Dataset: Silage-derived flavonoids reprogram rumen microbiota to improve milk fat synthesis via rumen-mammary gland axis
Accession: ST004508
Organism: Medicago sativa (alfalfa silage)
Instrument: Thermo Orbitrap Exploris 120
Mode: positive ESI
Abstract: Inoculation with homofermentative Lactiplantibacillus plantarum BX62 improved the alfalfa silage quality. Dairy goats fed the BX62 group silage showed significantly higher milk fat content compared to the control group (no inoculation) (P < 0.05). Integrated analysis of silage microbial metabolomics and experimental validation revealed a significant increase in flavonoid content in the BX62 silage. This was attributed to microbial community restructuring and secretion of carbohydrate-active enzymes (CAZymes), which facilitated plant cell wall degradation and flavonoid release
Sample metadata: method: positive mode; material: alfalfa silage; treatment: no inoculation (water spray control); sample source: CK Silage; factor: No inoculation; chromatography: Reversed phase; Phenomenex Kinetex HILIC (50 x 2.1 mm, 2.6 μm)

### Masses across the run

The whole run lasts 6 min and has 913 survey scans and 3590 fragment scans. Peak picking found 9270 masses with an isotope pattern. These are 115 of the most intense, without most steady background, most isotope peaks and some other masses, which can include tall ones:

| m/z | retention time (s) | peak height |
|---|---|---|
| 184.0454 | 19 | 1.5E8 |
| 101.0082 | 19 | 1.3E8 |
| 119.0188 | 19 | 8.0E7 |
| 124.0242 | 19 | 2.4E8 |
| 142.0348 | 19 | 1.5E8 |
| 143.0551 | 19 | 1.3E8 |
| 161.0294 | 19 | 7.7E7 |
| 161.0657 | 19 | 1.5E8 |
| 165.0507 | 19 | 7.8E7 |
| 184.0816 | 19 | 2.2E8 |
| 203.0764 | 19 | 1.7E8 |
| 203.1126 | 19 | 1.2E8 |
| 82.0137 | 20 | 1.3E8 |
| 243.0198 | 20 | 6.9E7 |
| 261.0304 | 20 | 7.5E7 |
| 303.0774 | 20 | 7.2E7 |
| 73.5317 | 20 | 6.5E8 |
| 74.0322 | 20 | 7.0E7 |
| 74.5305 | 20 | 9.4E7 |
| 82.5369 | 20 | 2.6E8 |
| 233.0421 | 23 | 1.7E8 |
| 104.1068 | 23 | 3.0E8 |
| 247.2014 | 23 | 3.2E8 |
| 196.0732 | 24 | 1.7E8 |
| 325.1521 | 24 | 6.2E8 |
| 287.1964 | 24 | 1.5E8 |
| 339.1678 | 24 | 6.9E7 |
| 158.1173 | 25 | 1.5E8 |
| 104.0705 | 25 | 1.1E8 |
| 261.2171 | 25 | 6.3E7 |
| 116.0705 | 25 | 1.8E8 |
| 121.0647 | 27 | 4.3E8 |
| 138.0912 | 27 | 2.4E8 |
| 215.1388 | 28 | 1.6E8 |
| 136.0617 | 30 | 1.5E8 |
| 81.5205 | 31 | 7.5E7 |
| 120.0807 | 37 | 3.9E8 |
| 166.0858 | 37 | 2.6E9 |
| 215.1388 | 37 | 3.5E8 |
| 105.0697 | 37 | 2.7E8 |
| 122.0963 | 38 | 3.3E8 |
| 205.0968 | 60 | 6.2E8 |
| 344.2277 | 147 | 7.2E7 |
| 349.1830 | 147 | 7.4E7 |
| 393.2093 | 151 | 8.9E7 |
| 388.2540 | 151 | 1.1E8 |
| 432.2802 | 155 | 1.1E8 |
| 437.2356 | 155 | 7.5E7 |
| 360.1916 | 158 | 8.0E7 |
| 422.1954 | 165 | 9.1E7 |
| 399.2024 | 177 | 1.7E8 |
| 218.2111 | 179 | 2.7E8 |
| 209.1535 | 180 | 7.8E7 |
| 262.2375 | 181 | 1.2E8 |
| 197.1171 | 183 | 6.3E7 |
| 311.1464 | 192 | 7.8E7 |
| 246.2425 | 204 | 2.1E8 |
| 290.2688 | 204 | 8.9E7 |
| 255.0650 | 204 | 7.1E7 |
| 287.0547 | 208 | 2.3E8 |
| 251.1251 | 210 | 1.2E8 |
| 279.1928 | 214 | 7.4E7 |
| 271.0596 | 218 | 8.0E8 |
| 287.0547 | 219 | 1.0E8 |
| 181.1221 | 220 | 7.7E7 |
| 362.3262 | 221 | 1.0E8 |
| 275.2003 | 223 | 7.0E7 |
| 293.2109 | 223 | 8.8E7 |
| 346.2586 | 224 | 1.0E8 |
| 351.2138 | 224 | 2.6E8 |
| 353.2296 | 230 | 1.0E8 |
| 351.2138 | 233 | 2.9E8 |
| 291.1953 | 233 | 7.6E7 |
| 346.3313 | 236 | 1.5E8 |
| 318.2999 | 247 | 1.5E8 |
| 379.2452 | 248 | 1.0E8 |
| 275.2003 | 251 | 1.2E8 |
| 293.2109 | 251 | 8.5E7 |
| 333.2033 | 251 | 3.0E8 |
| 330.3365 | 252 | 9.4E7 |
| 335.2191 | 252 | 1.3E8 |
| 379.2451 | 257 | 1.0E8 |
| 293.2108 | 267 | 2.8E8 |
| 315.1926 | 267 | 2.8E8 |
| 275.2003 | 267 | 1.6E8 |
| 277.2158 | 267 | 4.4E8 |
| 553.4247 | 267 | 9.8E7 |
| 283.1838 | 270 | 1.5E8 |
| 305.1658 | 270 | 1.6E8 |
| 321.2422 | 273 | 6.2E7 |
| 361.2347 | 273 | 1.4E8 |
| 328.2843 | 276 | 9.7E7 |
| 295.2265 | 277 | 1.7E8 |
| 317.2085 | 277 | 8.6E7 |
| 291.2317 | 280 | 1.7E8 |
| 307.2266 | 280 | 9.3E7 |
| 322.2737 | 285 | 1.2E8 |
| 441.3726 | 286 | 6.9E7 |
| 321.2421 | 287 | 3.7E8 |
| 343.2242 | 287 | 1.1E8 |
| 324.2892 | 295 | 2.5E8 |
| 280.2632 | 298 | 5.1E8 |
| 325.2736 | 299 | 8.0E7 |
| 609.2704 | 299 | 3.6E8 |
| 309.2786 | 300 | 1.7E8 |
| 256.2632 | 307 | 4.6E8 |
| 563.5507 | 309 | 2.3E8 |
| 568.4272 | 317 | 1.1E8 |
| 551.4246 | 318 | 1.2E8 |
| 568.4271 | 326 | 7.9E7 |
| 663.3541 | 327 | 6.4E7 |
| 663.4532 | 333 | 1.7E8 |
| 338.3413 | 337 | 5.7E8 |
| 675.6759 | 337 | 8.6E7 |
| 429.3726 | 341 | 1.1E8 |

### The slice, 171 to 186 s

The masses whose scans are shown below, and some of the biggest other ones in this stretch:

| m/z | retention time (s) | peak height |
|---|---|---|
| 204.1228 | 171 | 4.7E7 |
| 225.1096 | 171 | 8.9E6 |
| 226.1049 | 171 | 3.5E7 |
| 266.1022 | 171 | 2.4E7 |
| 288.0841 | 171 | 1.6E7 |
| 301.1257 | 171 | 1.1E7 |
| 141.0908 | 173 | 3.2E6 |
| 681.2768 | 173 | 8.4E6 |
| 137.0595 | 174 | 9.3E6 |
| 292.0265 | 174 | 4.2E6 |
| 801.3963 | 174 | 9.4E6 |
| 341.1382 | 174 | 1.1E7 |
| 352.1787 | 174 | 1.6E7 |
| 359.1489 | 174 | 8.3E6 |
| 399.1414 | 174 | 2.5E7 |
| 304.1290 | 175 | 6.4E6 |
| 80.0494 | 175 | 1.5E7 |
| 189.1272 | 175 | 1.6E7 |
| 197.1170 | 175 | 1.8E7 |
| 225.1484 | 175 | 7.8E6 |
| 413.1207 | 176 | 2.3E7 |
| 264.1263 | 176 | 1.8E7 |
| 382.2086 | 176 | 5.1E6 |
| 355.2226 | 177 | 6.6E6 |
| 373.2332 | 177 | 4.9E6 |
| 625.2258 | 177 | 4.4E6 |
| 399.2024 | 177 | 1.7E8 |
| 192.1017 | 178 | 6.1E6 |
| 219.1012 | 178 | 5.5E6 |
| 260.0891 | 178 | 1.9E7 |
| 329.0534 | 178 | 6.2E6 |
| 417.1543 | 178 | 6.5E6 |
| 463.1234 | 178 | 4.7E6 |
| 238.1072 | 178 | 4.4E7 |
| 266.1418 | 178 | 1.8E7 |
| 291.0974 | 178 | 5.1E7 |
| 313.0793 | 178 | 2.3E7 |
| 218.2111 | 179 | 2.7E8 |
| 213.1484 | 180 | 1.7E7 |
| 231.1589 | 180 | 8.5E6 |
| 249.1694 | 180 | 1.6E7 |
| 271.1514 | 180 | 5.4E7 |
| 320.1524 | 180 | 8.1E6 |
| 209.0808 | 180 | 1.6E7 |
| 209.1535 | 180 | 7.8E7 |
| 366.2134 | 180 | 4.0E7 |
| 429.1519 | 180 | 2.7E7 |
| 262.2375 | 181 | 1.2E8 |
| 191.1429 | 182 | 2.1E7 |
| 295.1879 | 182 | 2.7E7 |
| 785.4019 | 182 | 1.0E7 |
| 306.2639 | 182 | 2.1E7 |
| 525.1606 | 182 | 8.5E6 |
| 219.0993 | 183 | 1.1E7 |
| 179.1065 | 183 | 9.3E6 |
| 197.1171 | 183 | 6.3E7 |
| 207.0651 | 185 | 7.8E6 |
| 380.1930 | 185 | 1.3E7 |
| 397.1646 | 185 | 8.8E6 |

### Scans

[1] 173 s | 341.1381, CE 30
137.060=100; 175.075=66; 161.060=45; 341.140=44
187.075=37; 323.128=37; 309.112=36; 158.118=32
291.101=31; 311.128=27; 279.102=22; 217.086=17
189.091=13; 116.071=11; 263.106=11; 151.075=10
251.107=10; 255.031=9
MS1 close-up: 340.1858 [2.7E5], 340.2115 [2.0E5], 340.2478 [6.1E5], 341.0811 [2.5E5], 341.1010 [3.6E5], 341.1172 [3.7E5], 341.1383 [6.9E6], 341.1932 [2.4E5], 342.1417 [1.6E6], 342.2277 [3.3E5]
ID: The ion is C20H21O5+. (p = 1.00).
Assigned peaks: m/z 341.140 C20H21O5+ precursor; m/z 323.128 C20H19O4+; m/z 311.128 C19H19O4+; m/z 309.112 C19H17O4+; m/z 291.101 C19H15O3+; m/z 279.102 C18H15O3+; m/z 263.106 C18H15O2+; m/z 251.107 C17H15O2+; m/z 217.086 C13H13O3+; m/z 189.091 C12H13O2+; m/z 187.075 C12H11O2+; m/z 175.075 C11H11O2+; m/z 161.060 C10H9O2+; m/z 151.075 C9H11O2+; m/z 137.060 C8H9O2+

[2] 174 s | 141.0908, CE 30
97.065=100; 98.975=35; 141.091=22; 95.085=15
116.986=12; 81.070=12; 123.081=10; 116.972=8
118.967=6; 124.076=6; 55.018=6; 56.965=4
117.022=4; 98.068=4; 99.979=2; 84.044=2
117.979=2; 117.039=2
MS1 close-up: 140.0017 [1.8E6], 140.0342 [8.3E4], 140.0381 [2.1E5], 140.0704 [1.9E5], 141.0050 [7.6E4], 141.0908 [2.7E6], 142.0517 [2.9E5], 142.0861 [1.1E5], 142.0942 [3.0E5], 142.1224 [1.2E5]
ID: The ion is C8H13O2+. (p = 0.99).
Assigned peaks: m/z 141.091 C8H13O2+ precursor; m/z 123.081 C8H11O+; m/z 97.065 C6H9O+; m/z 95.085 C7H11+; m/z 81.070 C6H9+; m/z 55.018 C3H3O+

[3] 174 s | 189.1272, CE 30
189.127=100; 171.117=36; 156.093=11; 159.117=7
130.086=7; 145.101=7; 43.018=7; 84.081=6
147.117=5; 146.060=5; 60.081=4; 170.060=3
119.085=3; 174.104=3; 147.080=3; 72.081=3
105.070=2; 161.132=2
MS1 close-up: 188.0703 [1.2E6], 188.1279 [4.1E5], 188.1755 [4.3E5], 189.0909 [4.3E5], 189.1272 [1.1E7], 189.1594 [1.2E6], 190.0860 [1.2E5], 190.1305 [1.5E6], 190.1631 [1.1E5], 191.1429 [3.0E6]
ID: Level 4: C13H17O+.
Assigned peaks: m/z 189.127 C13H17O+ precursor; m/z 171.117 C13H15+; m/z 161.132 C12H17+; m/z 159.117 C12H15+; m/z 156.093 C12H12+•; m/z 147.117 C11H15+; m/z 147.080 C10H11O+; m/z 145.101 C11H13+; m/z 119.085 C9H11+; m/z 105.070 C8H9+; m/z 43.018 C2H3O+

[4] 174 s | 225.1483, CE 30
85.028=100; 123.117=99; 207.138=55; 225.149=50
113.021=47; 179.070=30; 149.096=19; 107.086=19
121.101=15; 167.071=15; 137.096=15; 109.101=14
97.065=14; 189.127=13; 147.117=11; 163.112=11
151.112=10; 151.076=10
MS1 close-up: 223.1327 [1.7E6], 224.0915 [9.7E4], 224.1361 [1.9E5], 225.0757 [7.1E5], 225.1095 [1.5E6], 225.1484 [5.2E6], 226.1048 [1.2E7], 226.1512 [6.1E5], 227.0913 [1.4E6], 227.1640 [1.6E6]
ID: The ion is C13H21O3+. (p = 1.00).
Assigned peaks: m/z 225.149 C13H21O3+ precursor; m/z 207.138 C13H19O2+; m/z 189.127 C13H17O+; m/z 167.071 C9H11O3+; m/z 163.112 C11H15O+; m/z 151.112 C10H15O+; m/z 151.076 C9H11O2+; m/z 149.096 C10H13O+; m/z 147.117 C11H15+; m/z 137.096 C9H13O+; m/z 123.117 C9H15+; m/z 121.101 C9H13+; m/z 109.101 C8H13+; m/z 107.086 C8H11+; m/z 97.065 C6H9O+; m/z 85.028 C4H5O2+

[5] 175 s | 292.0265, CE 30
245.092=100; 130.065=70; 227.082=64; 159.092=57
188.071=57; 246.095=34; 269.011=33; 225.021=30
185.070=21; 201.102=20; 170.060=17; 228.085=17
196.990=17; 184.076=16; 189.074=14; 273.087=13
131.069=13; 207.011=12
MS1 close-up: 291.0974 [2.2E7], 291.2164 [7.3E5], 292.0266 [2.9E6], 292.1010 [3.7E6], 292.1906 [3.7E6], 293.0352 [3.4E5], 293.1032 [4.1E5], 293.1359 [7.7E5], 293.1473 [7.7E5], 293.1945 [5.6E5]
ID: Low-mass fragments fit 130.065 C9H8N+. Possible markers: 130.065 (indole methylene). The spectrum may be mixed.

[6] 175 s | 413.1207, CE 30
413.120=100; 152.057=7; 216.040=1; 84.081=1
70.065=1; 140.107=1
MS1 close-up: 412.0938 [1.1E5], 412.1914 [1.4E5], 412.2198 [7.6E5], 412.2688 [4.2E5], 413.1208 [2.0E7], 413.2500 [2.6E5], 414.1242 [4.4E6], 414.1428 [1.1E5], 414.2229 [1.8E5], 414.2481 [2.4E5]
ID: Low-mass fragments fit 140.107 C8H14NO+, 84.081 C5H10N+, 70.065 C4H8N+.

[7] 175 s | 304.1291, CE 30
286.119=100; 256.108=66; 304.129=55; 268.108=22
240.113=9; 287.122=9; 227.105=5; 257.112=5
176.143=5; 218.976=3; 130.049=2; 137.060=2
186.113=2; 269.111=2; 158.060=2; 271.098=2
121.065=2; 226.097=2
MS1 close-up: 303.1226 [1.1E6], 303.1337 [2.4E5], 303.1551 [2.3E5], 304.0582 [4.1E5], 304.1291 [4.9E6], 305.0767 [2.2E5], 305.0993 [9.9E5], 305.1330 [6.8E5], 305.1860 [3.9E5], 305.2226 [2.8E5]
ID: Tentative composition C15H18N3O4+. (p = 0.84).
Assigned peaks: m/z 304.129 C15H18N3O4+ precursor; m/z 286.119 C15H16N3O3+; m/z 268.108 C15H14N3O2+; m/z 256.108 C14H14N3O2+; m/z 240.113 C14H14N3O+; m/z 176.143 C12H18N+

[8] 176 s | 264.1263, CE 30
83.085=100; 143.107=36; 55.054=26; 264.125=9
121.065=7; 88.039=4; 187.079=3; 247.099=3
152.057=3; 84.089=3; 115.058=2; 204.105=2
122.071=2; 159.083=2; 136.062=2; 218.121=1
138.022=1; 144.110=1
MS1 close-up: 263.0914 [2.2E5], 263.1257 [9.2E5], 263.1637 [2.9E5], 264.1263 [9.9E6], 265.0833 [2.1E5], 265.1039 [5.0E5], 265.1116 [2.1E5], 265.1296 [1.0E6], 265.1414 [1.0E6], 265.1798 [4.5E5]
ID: The ion is C11H22NO4S+. (p = 1.00). Class: Carboxylic acids and derivatives.
Assigned peaks: m/z 264.125 C11H22NO4S+ precursor; m/z 143.107 C8H15O2+; m/z 121.065 C8H9O+; m/z 88.039 C3H6NO2+; m/z 83.085 C6H11+; m/z 55.054 C4H7+

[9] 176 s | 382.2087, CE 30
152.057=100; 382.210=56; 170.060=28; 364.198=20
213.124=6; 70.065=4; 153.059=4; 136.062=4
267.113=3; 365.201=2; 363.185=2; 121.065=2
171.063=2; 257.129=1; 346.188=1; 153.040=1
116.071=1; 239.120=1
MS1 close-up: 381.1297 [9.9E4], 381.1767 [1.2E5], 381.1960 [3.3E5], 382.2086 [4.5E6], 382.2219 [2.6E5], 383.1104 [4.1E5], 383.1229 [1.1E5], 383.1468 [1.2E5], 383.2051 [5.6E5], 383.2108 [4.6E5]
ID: Precursor loses H2O to 364.198.

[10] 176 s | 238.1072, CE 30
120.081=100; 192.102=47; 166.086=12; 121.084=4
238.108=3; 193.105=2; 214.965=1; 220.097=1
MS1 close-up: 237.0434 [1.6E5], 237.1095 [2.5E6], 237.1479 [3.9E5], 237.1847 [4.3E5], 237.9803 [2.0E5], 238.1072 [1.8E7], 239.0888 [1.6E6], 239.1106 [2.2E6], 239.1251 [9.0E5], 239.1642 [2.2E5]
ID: [M+H]+ of C12H15NO4; best candidate, uncertain: N-lactoyl-phenylalanine, CC(O)C(=O)NC(Cc1ccccc1)C(=O)O. (p = 0.61). Class: Carboxylic acids and derivatives.
Possible structures for C12H15NO4 [M+H]+ (probability): N-lactoyl-phenylalanine, CC(O)C(=O)NC(Cc1ccccc1)C(=O)O (0.61); 3-hydroxypropionyl phenylalanine, O=C(CCO)NC(Cc1ccccc1)C(=O)O (0.07); none of these (0.32)
Assigned peaks: m/z 238.108 C12H16NO4+ precursor; m/z 192.102 C11H14NO2+; m/z 166.086 C9H12NO2+; m/z 120.081 C8H10N+

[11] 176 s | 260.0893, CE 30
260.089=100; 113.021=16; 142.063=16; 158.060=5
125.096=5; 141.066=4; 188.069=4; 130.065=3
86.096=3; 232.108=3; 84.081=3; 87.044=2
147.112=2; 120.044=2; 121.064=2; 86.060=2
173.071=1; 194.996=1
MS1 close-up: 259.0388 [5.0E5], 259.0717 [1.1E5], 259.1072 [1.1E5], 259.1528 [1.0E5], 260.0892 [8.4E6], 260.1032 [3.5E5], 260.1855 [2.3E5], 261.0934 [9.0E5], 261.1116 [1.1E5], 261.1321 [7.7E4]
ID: Elutes with scan 10, and together they fit one molecule, C12H15NO4, as [M+H]+ there and [M+Na]+ here. [M+Na]+ of C12H15NO4; best candidate, uncertain: N-lactoyl-phenylalanine, CC(O)C(=O)NC(Cc1ccccc1)C(=O)O. (p = 0.57). Class: Carboxylic acids and derivatives. This ion alone may not settle the call.
Assigned peaks: m/z 260.089 C12H15NNaO4+ precursor; m/z 188.069 C9H11NNaO2+; m/z 158.060 C10H8NO+; m/z 142.063 C8H9NNa+; m/z 130.065 C9H8N+; m/z 125.096 C8H13O+; m/z 121.064 C8H9O+; m/z 120.044 C7H6NO+; m/z 113.021 C3H6NaO3+; m/z 87.044 C4H7O2+; m/z 86.096 C5H12N+; m/z 86.060 C4H8NO+; m/z 84.081 C5H10N+

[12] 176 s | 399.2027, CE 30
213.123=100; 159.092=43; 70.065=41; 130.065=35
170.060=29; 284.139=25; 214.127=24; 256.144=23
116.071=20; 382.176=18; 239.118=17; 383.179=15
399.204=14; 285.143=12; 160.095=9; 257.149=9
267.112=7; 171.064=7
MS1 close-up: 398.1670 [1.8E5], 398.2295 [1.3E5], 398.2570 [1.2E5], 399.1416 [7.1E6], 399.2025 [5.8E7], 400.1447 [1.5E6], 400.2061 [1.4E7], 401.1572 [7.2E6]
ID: [M+H]+ of C21H26N4O4; probably NC(Cc1c[nH]c2ccccc12)C(=O)N1CCCC1C(=O)N1CCCC1C(=O)O or a near isomer. (p = 0.75). Class: Polypeptides.
Assigned peaks: m/z 399.204 C21H27N4O4+ precursor; m/z 382.176 C21H24N3O4+; m/z 284.139 C16H18N3O2+; m/z 267.112 C16H15N2O2+; m/z 256.144 C15H18N3O+; m/z 239.118 C15H15N2O+; m/z 213.123 C10H17N2O3+; m/z 170.060 C11H8NO+; m/z 159.092 C10H11N2+; m/z 130.065 C9H8N+; m/z 116.071 C5H10NO2+; m/z 70.065 C4H8N+

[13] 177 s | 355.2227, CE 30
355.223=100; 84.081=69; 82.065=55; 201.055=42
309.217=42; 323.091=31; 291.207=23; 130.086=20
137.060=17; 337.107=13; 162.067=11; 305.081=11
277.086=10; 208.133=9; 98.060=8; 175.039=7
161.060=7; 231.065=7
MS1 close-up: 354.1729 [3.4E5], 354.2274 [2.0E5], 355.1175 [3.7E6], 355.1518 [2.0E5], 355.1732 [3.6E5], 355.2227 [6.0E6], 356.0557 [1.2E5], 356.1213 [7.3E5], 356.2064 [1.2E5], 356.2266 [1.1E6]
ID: Tentative composition C18H31N2O5+. (p = 0.57).
Possible structures for C18H30N2O5 [M+H]+ (probability): NC(CCCCN=C1CCC(=O)C1CCCCCCC(=O)O)C(=O)O (in silico) (0.10); none of these (0.90)
Assigned peaks: m/z 355.223 C18H31N2O5+ precursor; m/z 309.217 C17H29N2O3+; m/z 291.207 C17H27N2O2+; m/z 208.133 C12H18NO2+; m/z 175.039 C10H7O3+; m/z 162.067 C10H10O2+•; m/z 161.060 C10H9O2+; m/z 137.060 C8H9O2+; m/z 130.086 C6H12NO2+; m/z 98.060 C5H8NO+; m/z 84.081 C5H10N+; m/z 82.065 C5H8N+

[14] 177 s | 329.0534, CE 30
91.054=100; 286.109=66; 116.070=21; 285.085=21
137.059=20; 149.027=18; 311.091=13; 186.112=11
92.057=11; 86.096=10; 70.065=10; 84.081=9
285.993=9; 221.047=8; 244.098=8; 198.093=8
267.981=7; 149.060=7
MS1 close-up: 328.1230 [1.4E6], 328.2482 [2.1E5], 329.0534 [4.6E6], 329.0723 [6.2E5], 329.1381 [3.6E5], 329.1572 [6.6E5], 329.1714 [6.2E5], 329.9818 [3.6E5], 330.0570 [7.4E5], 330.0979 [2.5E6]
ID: [M+K]+ of C14H14N2O5; best candidate, uncertain: Malonyltryptophan, O=C(O)CC(=O)NC(Cc1c[nH]c2ccccc12)C(=O)O. (p = 0.55). Class: Carboxylic acids and derivatives. This ion alone may not settle the call.
Assigned peaks: m/z 221.047 C12H10KN2+; m/z 149.060 C9H9O2+; m/z 137.059 C8H9O2+; m/z 116.070 C5H10NO2+; m/z 91.054 C7H7+; m/z 84.081 C5H10N+; m/z 70.065 C4H8N+

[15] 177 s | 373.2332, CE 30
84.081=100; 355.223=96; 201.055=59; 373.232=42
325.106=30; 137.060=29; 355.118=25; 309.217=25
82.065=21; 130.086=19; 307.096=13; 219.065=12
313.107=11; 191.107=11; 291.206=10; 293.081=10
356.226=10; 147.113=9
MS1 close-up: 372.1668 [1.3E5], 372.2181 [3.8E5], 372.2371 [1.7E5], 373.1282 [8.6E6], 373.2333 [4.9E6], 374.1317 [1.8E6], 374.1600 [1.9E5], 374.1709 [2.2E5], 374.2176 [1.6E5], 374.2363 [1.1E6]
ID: Tentative composition C18H33N2O6+. The call may need more than this one scan. (p = 0.73) The spectrum may be mixed.
Assigned peaks: m/z 373.232 C18H33N2O6+ precursor; m/z 355.223 C18H31N2O5+; m/z 309.217 C17H29N2O3+; m/z 291.206 C17H27N2O2+; m/z 201.055 C12H9O3+; m/z 191.107 C12H15O2+; m/z 147.113 C6H15N2O2+; m/z 137.060 C8H9O2+; m/z 130.086 C6H12NO2+; m/z 84.081 C5H10N+; m/z 82.065 C5H8N+

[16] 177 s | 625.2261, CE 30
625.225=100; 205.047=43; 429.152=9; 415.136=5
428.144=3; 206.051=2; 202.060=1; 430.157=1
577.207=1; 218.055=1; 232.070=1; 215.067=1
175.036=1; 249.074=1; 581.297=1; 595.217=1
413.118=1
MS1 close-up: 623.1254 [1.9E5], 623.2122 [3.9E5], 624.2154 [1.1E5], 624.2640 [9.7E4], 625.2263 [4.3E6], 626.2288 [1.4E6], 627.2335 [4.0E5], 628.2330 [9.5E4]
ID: Tentative composition C31H38NaO12+. (p = 0.67).
Assigned peaks: m/z 625.225 C31H38NaO12+ precursor; m/z 429.152 C21H26NaO8+; m/z 415.136 C20H24NaO8+; m/z 205.047 C9H10NaO4+

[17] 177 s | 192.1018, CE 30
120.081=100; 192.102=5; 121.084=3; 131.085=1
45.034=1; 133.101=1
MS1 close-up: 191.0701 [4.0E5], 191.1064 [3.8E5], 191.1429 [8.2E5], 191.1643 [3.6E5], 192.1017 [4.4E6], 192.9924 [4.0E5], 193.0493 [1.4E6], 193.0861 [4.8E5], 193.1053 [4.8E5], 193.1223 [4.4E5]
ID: Appears at about the same time as scan 10, which has this ion among its fragments, so it may be a piece formed before the scan. Without that clue: The ion is C11H14NO2+. Possibly formed in the source. (p = 0.95).
Assigned peaks: m/z 192.102 C11H14NO2+ precursor; m/z 120.081 C8H10N+

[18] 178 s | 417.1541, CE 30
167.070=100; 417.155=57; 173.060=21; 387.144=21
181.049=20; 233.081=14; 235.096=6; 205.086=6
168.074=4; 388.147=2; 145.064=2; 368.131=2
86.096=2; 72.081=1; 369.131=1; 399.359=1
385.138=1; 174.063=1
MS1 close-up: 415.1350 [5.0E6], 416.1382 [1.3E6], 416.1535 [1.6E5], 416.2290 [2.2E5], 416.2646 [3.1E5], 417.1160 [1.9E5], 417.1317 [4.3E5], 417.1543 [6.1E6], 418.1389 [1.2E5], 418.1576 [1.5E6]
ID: The ion is C22H25O8+. (p = 0.99). Class: Furanoid lignans.
Possible structures for C22H26O9 [M+H-H2O]+ (probability): Ciwujiatone, COc1cc(C(=O)C2COC(c3cc(OC)c(O)c(OC)c3)C2CO)cc(OC)c1O (0.34); none of these (0.66)
Assigned peaks: m/z 417.155 C22H25O8+ precursor; m/z 387.144 C21H23O7+; m/z 235.096 C13H15O4+; m/z 233.081 C13H13O4+; m/z 205.086 C12H13O3+; m/z 181.049 C9H9O4+; m/z 173.060 C11H9O2+; m/z 167.070 C9H11O3+

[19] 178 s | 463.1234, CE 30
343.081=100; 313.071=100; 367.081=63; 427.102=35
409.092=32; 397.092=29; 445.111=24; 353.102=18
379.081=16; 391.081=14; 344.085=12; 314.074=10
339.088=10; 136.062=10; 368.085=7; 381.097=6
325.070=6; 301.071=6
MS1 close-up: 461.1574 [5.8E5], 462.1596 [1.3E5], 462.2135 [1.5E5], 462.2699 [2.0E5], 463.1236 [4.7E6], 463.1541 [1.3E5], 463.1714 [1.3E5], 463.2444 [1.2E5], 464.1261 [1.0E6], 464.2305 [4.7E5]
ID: The ion is C22H23O11+. (p = 1.00). Class: Flavonoids.
Assigned peaks: m/z 427.102 C22H19O9+; m/z 409.092 C22H17O8+; m/z 397.092 C21H17O8+; m/z 391.081 C22H15O7+; m/z 381.097 C21H17O7+; m/z 379.081 C21H15O7+; m/z 367.081 C20H15O7+; m/z 353.102 C20H17O6+; m/z 343.081 C18H15O7+; m/z 325.070 C18H13O6+; m/z 313.071 C17H13O6+; m/z 301.071 C16H13O6+

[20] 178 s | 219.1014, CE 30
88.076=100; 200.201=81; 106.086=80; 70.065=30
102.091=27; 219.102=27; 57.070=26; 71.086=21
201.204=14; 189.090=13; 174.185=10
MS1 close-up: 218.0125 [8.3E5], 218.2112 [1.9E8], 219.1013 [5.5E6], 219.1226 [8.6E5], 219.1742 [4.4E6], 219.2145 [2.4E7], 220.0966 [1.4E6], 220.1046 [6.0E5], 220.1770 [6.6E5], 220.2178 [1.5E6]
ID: Low-mass fragments fit 102.091 C5H12NO+, 88.076 C4H10NO+, 71.086 C5H11+, 70.065 C4H8N+, 57.070 C4H9+. Possible markers: 70.065 (proline immonium). The spectrum may be mixed.

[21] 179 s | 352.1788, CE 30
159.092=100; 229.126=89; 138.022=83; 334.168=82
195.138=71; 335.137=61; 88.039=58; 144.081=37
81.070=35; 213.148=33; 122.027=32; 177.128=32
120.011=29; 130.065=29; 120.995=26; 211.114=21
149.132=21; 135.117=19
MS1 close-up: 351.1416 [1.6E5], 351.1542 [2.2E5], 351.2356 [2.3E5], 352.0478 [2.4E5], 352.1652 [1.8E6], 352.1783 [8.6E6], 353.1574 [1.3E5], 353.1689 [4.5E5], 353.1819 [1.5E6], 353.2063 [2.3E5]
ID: Likely formula C15H29NO6S ([M+H]+, ion C15H30NO6S+). (p = 0.87). Class: Carboxylic acids and derivatives. A better scan would help confirm this.
Assigned peaks: m/z 334.168 C15H28NO5S+; m/z 229.126 C12H21O2S+; m/z 213.148 C12H21O3+; m/z 195.138 C12H19O2+; m/z 177.128 C12H17O+; m/z 149.132 C11H17+; m/z 144.081 C10H10N+; m/z 138.022 C3H8NO3S+; m/z 135.117 C10H15+; m/z 130.065 C9H8N+; m/z 122.027 C3H8NO2S+; m/z 120.995 C3H5O3S+; m/z 120.011 C3H6NO2S+; m/z 88.039 C3H6NO2+; m/z 81.070 C6H9+

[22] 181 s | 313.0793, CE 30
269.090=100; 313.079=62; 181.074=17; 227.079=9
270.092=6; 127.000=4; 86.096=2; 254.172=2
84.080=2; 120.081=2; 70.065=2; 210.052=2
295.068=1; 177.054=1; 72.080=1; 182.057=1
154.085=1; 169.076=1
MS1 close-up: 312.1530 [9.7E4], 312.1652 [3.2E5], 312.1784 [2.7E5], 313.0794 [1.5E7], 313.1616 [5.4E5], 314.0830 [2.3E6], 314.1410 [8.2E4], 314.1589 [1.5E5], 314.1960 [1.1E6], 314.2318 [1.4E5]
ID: Appears at about the same time as scan 14, and together they fit one molecule, C14H14N2O5, as [M+K]+ there and [M+Na]+ here. [M+Na]+ of C14H14N2O5; best candidate, uncertain: Malonyltryptophan, O=C(O)CC(=O)NC(Cc1c[nH]c2ccccc12)C(=O)O. (p = 0.61). Class: Carboxylic acids and derivatives.
Possible structures for C14H14N2O5 [M+Na]+ (probability): Malonyltryptophan, O=C(O)CC(=O)NC(Cc1c[nH]c2ccccc12)C(=O)O (0.61); none of these (0.39)
Assigned peaks: m/z 313.079 C14H14N2NaO5+ precursor; m/z 269.090 C13H14N2NaO3+; m/z 227.079 C11H12N2NaO2+; m/z 181.074 C10H10N2Na+

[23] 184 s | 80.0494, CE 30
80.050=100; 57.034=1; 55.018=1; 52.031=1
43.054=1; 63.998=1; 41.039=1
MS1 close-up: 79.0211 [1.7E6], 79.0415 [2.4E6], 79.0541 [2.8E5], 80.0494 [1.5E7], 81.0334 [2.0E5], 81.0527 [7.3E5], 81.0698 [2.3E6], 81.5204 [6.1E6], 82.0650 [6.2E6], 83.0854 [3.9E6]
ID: Tentative composition C5H6N+.

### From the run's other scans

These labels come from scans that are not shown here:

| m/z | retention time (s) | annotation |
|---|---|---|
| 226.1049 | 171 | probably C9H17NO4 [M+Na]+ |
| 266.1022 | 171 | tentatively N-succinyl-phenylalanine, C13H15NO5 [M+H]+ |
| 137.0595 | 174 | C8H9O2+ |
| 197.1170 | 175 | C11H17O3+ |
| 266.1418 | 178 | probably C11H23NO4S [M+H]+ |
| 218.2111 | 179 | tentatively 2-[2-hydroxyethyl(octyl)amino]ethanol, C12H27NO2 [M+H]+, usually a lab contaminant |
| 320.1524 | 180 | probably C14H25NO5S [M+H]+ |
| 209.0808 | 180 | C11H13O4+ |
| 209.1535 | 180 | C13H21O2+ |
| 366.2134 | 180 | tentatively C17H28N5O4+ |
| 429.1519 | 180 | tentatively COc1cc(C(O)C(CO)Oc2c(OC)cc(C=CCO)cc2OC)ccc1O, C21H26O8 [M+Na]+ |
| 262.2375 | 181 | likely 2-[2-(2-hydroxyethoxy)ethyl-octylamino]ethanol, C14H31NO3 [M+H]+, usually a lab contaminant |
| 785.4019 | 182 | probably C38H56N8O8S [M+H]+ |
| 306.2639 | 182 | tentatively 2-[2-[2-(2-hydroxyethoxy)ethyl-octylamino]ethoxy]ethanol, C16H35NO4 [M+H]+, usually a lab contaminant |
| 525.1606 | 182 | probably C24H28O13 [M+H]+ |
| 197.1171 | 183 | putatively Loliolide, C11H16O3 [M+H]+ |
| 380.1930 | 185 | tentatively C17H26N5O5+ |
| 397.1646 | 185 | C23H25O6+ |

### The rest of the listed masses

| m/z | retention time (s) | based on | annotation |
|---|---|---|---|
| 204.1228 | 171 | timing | probably [M+H]+ of the molecule that gives 226.1049 (C9H17NO4) |
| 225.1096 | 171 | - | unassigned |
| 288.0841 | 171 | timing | probably [M+Na]+ of the molecule that gives 266.1022 (tentatively N-succinyl-phenylalanine) |
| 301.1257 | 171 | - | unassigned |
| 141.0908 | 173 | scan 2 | C8H13O2+ |
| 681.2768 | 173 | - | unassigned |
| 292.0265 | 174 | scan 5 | unassigned |
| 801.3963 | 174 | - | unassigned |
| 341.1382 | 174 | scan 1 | C20H21O5+ |
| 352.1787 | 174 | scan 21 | probably C15H29NO6S [M+H]+ |
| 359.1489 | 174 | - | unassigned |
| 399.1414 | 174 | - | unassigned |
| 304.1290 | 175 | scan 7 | tentatively C15H18N3O4+ |
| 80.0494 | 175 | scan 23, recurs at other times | tentatively C5H6N+ (perhaps background, or a peak's tail) |
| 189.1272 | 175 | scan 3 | C13H17O+ |
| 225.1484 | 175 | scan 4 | C13H21O3+ |
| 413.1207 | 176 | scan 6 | unassigned |
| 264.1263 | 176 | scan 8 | C11H22NO4S+ |
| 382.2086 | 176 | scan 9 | unassigned |
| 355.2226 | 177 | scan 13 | tentatively C18H31N2O5+ |
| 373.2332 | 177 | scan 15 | tentatively C18H33N2O6+ (the spectrum may be mixed) |
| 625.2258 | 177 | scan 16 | tentatively C31H38NaO12+ |
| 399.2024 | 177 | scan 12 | likely NC(Cc1c[nH]c2ccccc12)C(=O)N1CCCC1C(=O)N1CCCC1C(=O)O or an isomer, C21H26N4O4 [M+H]+ |
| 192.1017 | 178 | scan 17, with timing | C11H14NO2+, probably an in-source fragment of the molecule that gives 238.1072 (tentatively N-lactoyl-phenylalanine) |
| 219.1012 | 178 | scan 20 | unassigned |
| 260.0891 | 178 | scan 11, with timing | probably [M+Na]+ of the molecule that gives 238.1072 (tentatively N-lactoyl-phenylalanine) |
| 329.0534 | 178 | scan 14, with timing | probably [M+K]+ of the molecule that gives 313.0793 (tentatively Malonyltryptophan) |
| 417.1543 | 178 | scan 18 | C22H25O8+ |
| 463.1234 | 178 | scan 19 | C22H23O11+ |
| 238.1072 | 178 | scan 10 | tentatively N-lactoyl-phenylalanine, C12H15NO4 [M+H]+ |
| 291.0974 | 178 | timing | probably [M+H]+ of the molecule that gives 313.0793 (tentatively Malonyltryptophan) |
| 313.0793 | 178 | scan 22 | tentatively Malonyltryptophan, C14H14N2O5 [M+Na]+ |
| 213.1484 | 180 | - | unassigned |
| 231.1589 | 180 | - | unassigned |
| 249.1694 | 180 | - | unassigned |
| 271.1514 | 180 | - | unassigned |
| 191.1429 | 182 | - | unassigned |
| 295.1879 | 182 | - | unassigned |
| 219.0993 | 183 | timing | probably [M+Na]+ of the molecule that gives 197.1171 (putatively Loliolide) |
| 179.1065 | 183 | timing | probably [M+H-H2O]+ of the molecule that gives 197.1171 (putatively Loliolide) |
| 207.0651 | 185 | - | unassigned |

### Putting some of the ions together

- At 171 s, 2 masses probably come from one molecule, tentatively N-succinyl-phenylalanine (C13H15NO5): 266.1022 [M+H]+ and 288.0841 [M+Na]+.
- At 171 s, 2 masses probably come from one molecule, C9H17NO4: 226.1049 [M+Na]+ and 204.1228 [M+H]+.
- At 178 s, 3 masses probably come from one molecule, tentatively N-lactoyl-phenylalanine (C12H15NO4): 238.1072 [M+H]+, 260.0891 [M+Na]+ and 192.1017 fragment.
- At 178 s, 3 masses probably come from one molecule, tentatively Malonyltryptophan (C14H14N2O5): 313.0793 [M+Na]+, 291.0974 [M+H]+ and 329.0534 [M+K]+.
- At 183 s, 3 masses probably come from one molecule, putatively Loliolide (C11H16O3): 197.1171 [M+H]+, 219.0993 [M+Na]+ and 179.1065 [M+H-H2O]+.